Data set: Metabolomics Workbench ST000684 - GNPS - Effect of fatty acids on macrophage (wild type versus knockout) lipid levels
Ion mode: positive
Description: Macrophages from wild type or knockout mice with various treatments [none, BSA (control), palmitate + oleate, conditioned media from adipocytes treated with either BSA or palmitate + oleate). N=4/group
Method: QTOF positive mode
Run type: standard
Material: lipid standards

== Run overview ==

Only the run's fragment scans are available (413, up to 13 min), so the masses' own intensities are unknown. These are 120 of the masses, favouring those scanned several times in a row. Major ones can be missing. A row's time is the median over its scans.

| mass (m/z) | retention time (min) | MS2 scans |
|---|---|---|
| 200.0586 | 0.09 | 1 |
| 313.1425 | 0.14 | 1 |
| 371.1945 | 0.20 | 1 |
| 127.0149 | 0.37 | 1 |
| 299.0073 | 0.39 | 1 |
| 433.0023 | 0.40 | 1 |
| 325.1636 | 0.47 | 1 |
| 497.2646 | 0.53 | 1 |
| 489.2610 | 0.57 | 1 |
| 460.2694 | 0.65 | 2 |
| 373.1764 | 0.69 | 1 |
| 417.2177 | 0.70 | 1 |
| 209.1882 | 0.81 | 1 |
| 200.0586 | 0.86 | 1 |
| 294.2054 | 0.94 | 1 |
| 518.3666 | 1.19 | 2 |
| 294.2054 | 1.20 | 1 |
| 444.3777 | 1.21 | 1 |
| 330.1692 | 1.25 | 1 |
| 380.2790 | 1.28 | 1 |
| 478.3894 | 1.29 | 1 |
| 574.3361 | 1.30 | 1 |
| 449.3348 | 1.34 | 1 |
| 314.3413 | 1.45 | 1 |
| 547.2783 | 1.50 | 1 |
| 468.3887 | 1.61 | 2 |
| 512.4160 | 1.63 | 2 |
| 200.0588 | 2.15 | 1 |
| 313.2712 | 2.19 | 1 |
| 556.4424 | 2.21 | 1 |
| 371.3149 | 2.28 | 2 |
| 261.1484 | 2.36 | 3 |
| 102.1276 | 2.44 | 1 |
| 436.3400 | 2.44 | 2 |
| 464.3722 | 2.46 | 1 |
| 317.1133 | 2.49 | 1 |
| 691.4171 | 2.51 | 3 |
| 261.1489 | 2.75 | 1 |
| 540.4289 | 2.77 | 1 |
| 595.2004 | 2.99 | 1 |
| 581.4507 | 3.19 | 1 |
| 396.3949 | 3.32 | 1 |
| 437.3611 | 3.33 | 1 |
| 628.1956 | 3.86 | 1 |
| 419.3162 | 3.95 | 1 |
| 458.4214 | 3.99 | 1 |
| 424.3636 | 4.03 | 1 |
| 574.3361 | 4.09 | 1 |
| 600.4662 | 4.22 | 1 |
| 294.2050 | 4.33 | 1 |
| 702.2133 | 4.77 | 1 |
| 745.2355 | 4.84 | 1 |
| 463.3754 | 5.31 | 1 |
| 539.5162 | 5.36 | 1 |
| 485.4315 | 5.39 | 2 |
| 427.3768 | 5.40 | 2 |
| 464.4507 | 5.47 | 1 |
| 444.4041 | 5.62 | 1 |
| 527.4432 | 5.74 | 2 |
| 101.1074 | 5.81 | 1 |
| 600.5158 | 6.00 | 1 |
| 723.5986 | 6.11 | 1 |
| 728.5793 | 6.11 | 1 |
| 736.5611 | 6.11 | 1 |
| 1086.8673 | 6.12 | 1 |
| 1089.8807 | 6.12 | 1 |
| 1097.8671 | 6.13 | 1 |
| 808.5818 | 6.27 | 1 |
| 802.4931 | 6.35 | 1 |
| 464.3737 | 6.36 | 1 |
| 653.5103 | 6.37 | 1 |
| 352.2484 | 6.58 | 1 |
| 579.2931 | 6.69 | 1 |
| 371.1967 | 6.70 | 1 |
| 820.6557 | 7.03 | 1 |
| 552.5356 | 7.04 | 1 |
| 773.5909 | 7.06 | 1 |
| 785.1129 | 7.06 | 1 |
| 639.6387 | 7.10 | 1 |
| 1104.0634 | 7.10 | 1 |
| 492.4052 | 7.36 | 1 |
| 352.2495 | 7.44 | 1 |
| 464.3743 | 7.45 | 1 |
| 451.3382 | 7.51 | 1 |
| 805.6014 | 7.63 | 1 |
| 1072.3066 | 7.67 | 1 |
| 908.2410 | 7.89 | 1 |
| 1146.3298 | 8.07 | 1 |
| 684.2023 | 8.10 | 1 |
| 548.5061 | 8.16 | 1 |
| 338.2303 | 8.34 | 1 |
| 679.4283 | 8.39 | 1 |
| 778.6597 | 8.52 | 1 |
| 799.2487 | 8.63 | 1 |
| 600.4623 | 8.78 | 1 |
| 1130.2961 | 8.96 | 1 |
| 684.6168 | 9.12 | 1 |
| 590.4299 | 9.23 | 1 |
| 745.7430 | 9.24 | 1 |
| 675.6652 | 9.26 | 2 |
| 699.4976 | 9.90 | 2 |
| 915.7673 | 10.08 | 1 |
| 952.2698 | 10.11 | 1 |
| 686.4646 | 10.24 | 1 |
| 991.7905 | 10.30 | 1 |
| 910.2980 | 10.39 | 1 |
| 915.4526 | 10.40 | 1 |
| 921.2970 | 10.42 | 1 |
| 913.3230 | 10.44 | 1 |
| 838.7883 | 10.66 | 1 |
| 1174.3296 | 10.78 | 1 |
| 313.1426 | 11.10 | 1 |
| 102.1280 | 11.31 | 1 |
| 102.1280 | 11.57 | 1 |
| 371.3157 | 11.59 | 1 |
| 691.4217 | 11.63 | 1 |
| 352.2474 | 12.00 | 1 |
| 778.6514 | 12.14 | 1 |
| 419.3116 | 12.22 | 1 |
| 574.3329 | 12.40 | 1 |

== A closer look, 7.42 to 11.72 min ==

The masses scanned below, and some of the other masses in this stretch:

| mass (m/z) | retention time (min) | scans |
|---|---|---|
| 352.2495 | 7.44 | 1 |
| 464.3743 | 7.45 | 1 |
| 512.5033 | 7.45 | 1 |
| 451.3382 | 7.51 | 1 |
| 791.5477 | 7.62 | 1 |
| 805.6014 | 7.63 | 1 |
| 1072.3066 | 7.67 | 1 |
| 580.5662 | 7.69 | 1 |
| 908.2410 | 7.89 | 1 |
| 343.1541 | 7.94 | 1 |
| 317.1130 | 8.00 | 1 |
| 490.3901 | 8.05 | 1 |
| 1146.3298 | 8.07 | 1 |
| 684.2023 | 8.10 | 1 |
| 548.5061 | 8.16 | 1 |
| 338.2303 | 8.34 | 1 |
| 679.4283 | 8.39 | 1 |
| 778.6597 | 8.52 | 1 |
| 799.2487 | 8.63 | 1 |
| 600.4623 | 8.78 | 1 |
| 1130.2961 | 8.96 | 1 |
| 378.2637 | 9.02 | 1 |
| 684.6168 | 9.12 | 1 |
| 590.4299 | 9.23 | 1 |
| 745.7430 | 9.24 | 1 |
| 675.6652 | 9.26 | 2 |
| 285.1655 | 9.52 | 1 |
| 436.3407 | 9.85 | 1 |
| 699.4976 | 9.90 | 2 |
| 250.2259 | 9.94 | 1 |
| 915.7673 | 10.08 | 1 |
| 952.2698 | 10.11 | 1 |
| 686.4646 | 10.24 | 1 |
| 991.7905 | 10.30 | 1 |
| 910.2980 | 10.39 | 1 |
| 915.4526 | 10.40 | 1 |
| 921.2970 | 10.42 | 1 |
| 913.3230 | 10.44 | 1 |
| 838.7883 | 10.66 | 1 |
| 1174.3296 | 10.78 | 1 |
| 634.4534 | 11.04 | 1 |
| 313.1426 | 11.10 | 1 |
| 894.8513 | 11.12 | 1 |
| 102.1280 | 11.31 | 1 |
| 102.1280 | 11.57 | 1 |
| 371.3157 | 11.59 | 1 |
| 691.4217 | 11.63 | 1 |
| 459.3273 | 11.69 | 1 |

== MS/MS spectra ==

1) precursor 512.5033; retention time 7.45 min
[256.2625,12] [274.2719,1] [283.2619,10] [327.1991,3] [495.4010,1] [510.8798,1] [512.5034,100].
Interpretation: Tentative composition C32H66NO3+. Confidence 0.87.
Annotated peaks: m/z 512.5034 C32H66NO3+ precursor | m/z 283.2619 C18H35O2+ | m/z 274.2719 C16H36NO2+ | m/z 256.2625 C16H34NO+

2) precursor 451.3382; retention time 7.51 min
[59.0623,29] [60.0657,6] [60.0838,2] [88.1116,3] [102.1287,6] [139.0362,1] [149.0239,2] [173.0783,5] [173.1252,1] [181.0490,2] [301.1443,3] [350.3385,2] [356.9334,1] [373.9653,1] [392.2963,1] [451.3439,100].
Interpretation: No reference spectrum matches. No formula scored well. Low-mass fragments fit 102.1287 C6H16N+, 88.1116 C5H14N+.

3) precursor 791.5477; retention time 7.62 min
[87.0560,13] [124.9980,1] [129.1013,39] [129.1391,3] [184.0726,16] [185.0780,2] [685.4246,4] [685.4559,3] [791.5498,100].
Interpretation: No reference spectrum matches. No formula scored well. Low-mass fragments fit 129.1391 C7H17N2+, 87.0560 C3H7N2O+.

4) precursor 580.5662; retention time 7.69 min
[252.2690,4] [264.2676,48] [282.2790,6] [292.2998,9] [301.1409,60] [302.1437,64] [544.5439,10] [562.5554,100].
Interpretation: ceramide; Cer 18:1;O2/19:0; C37H73NO3; [M+H]+.
Annotated peaks: m/z 562.5554 C37H72NO2+ (loss of H2O) | m/z 544.5439 C37H70NO+ (loss of 2 H2O) | m/z 292.2998 C20H38N+ | m/z 282.2790 C18H36NO+ | m/z 264.2676 C18H34N+

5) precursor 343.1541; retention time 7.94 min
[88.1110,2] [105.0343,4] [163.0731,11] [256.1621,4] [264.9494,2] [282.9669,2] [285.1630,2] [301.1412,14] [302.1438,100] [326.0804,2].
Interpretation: Tentative composition C20H23O5+. Some main peaks are unassigned, so the spectrum may be mixed.

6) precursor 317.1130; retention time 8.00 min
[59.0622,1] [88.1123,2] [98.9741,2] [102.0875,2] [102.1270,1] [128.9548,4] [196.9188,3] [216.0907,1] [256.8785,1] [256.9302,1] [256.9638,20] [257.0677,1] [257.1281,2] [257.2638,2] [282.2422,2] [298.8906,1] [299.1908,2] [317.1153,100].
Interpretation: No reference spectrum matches. No formula scored well. Low-mass fragments fit 102.1270 C6H16N+, 88.1123 C5H14N+.

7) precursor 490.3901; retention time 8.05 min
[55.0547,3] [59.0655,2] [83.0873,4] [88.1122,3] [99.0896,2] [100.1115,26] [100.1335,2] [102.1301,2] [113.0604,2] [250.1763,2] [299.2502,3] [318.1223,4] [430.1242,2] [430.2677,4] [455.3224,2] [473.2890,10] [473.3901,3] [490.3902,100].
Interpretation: Tentative composition C30H52NO4+. Confidence 0.68.
Annotated peaks: m/z 490.3902 C30H52NO4+ precursor | m/z 113.0604 C6H9O2+ | m/z 100.1115 C6H14N+ | m/z 88.1122 C5H14N+ | m/z 55.0547 C4H7+

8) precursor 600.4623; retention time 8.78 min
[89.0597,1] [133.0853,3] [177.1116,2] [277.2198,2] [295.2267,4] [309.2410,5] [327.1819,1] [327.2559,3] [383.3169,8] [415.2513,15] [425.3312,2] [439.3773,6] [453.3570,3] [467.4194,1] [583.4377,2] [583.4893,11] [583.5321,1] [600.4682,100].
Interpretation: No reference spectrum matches. No formula scored well. Precursor loses NH3 to 583.4377. Low-mass fragments fit 89.0597 C4H9O2+.

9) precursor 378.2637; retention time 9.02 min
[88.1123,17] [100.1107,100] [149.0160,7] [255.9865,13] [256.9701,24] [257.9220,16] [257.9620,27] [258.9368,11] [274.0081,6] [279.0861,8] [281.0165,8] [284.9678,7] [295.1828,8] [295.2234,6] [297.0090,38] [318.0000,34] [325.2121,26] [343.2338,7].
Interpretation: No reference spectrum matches. No formula scored well. Low-mass fragments fit 100.1107 C6H14N+, 88.1123 C5H14N+.

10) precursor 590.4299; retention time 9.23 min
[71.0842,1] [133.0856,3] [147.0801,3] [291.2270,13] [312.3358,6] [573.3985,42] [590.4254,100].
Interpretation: [M+NH4]+ of C31H56O9; a weak lead is CCCCCCCCCc1ccc(OCCOCCOCCOCCOCCOCCOCCOCCO)cc1 or something close to it. Confidence 0.52.
Annotated peaks: m/z 590.4254 C31H60NO9+ precursor | m/z 573.3985 C31H57O9+ (loss of NH3) | m/z 147.0801 C10H11O+
Structure candidates for C31H56O9 [M+NH4]+, most likely first: CCCCCCCCCc1ccc(OCCOCCOCCOCCOCCOCCOCCOCCO)cc1 0.43 | CCCCCCC(C)(C)c1ccc(OCCOCCOCCOCCOCCOCCOCCOCCO)cc1 0.11 | CCCCC(CCCC)c1ccc(OCCOCCOCCOCCOCCOCCOCCOCCO)cc1 0.04 | CCC(C)CCC(CC)c1ccc(OCCOCCOCCOCCOCCOCCOCCOCCO)cc1 0.04 | other 0.38

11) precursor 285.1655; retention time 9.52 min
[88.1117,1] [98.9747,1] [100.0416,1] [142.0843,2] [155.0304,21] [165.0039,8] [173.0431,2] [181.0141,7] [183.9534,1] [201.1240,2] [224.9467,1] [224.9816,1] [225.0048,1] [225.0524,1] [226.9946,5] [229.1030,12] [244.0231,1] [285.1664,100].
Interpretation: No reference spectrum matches. No formula scored well. Precursor loses C4H8 to 229.1030. Low-mass fragments fit 88.1117 C5H14N+.

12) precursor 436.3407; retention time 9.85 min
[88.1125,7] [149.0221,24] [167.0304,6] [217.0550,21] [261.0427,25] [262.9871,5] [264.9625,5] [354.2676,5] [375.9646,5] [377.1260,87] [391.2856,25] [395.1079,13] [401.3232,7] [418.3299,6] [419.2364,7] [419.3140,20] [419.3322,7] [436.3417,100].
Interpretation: Tentative composition C26H46NO4+. This spectrum alone may not be enough to confirm it.

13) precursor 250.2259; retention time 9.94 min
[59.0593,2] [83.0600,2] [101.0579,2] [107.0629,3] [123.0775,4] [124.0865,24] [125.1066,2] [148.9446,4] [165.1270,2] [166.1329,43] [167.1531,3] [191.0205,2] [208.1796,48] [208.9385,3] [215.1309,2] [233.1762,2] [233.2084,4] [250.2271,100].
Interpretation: Likely formula C15H27N3 ([M+H]+, ion C15H28N3+). Confidence 0.71.
Annotated peaks: m/z 250.2271 C15H28N3+ precursor | m/z 208.1796 C12H22N3+ (loss of C3H6) | m/z 167.1531 C10H19N2+ (loss of C5H9N) | m/z 166.1329 C9H16N3+ (loss of C6H12) | m/z 125.1066 C7H13N2+ | m/z 124.0865 C6H10N3+ | m/z 83.0600 C4H7N2+ | m/z 59.0593 C2H7N2+

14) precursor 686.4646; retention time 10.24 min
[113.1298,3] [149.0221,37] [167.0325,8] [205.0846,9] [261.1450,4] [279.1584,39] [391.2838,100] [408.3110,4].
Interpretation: Tentative composition C40H64NO8+. Another ion of the same compound would help confirm this. Confidence 0.53.
Annotated peaks: m/z 408.3110 C24H42NO4+ | m/z 391.2838 C24H39O4+ | m/z 279.1584 C16H23O4+ | m/z 205.0846 C12H13O3+ | m/z 167.0325 C8H7O4+ | m/z 149.0221 C8H5O3+

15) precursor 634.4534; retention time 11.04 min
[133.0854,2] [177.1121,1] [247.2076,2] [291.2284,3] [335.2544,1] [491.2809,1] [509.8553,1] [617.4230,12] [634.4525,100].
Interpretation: Nonoxynol-9, CCCCCCCCCc1ccc(OCCOCCOCCOCCOCCOCCOCCOCCOCCO)cc1 or a close isomer (C33H60O10, [M+NH4]+). Confidence 0.98. Class: Phenol ethers.
Annotated peaks: m/z 634.4525 C33H64NO10+ precursor | m/z 617.4230 C33H61O10+ (loss of NH3) | m/z 491.2809 C24H43O10+ | m/z 177.1121 C8H17O4+ | m/z 133.0854 C6H13O3+
Structure candidates for C33H60O10 [M+NH4]+, most likely first: Nonoxynol-9, CCCCCCCCCc1ccc(OCCOCCOCCOCCOCCOCCOCCOCCOCCO)cc1 0.32 | CCC(C)CCC(CC)c1ccc(OCCOCCOCCOCCOCCOCCOCCOCCOCCO)cc1 0.07 | CCC(C)CC(C)(CC)c1ccc(OCCOCCOCCOCCOCCOCCOCCOCCOCCO)cc1 0.06 | CCCCCCC(C)(C)c1ccc(OCCOCCOCCOCCOCCOCCOCCOCCOCCO)cc1 0.04 | other 0.51

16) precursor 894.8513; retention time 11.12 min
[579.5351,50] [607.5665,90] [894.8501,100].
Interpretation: Likely formula C56H108O6 ([M+NH4]+, ion C56H112NO6+). Confidence 0.99.
Annotated peaks: m/z 894.8501 C56H112NO6+ precursor | m/z 607.5665 C39H75O4+ | m/z 579.5351 C37H71O4+

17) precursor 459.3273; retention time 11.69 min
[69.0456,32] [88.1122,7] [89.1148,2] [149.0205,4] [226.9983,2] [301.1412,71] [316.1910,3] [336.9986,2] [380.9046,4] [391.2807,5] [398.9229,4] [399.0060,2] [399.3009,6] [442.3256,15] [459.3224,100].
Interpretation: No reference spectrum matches. No formula scored well. Low-mass fragments fit 88.1122 C5H14N+, 69.0456 C3H5N2+.

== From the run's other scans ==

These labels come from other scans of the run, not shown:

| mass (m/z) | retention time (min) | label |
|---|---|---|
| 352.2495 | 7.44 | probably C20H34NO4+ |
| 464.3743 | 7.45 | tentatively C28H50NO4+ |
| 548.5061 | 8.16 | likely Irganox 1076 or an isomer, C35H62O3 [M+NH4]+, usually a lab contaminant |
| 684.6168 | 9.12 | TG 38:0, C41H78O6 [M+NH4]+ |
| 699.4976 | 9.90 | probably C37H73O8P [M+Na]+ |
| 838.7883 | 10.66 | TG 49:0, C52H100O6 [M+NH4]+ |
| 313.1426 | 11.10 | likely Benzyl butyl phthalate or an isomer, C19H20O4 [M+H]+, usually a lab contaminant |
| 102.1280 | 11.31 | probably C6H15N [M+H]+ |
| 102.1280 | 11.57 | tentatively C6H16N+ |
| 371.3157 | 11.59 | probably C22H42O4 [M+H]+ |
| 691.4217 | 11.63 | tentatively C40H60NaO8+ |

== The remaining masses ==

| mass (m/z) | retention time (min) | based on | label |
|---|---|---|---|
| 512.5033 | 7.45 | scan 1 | tentatively C32H66NO3+ |
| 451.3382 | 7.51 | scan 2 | no label |
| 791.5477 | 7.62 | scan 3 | no label |
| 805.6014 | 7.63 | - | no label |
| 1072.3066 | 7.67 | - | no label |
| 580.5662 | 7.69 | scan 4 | Cer 18:1;O2/19:0, C37H73NO3 [M+H]+ |
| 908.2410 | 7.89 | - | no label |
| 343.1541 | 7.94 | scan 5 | tentatively C20H23O5+ (the spectrum may be mixed) |
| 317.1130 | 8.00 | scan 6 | no label |
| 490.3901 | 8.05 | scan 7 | tentatively C30H52NO4+ |
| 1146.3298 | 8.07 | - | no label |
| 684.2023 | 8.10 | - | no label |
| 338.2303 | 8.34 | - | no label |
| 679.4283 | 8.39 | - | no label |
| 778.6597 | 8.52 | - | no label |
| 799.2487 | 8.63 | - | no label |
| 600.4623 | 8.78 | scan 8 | no label |
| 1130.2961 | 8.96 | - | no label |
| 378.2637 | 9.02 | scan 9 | no label |
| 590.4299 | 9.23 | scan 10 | tentatively CCCCCCCCCc1ccc(OCCOCCOCCOCCOCCOCCOCCOCCO)cc1 or an isomer, C31H56O9 [M+NH4]+, usually a lab contaminant |
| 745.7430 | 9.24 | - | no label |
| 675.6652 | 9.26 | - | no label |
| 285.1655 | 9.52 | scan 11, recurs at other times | no label (perhaps background, or a peak's tail) |
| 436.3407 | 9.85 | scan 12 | tentatively C26H46NO4+ |
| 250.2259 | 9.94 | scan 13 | probably C15H27N3 [M+H]+ |
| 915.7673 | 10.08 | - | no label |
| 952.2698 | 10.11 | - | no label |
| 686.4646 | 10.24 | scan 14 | tentatively C40H64NO8+ |
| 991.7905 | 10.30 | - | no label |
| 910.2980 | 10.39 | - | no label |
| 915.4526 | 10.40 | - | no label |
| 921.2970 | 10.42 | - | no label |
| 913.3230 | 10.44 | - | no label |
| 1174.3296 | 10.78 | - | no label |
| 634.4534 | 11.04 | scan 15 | Nonoxynol-9 or an isomer, C33H60O10 [M+NH4]+, usually a lab contaminant |
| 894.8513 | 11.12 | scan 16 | probably C56H108O6 [M+NH4]+ |
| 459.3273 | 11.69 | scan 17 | no label |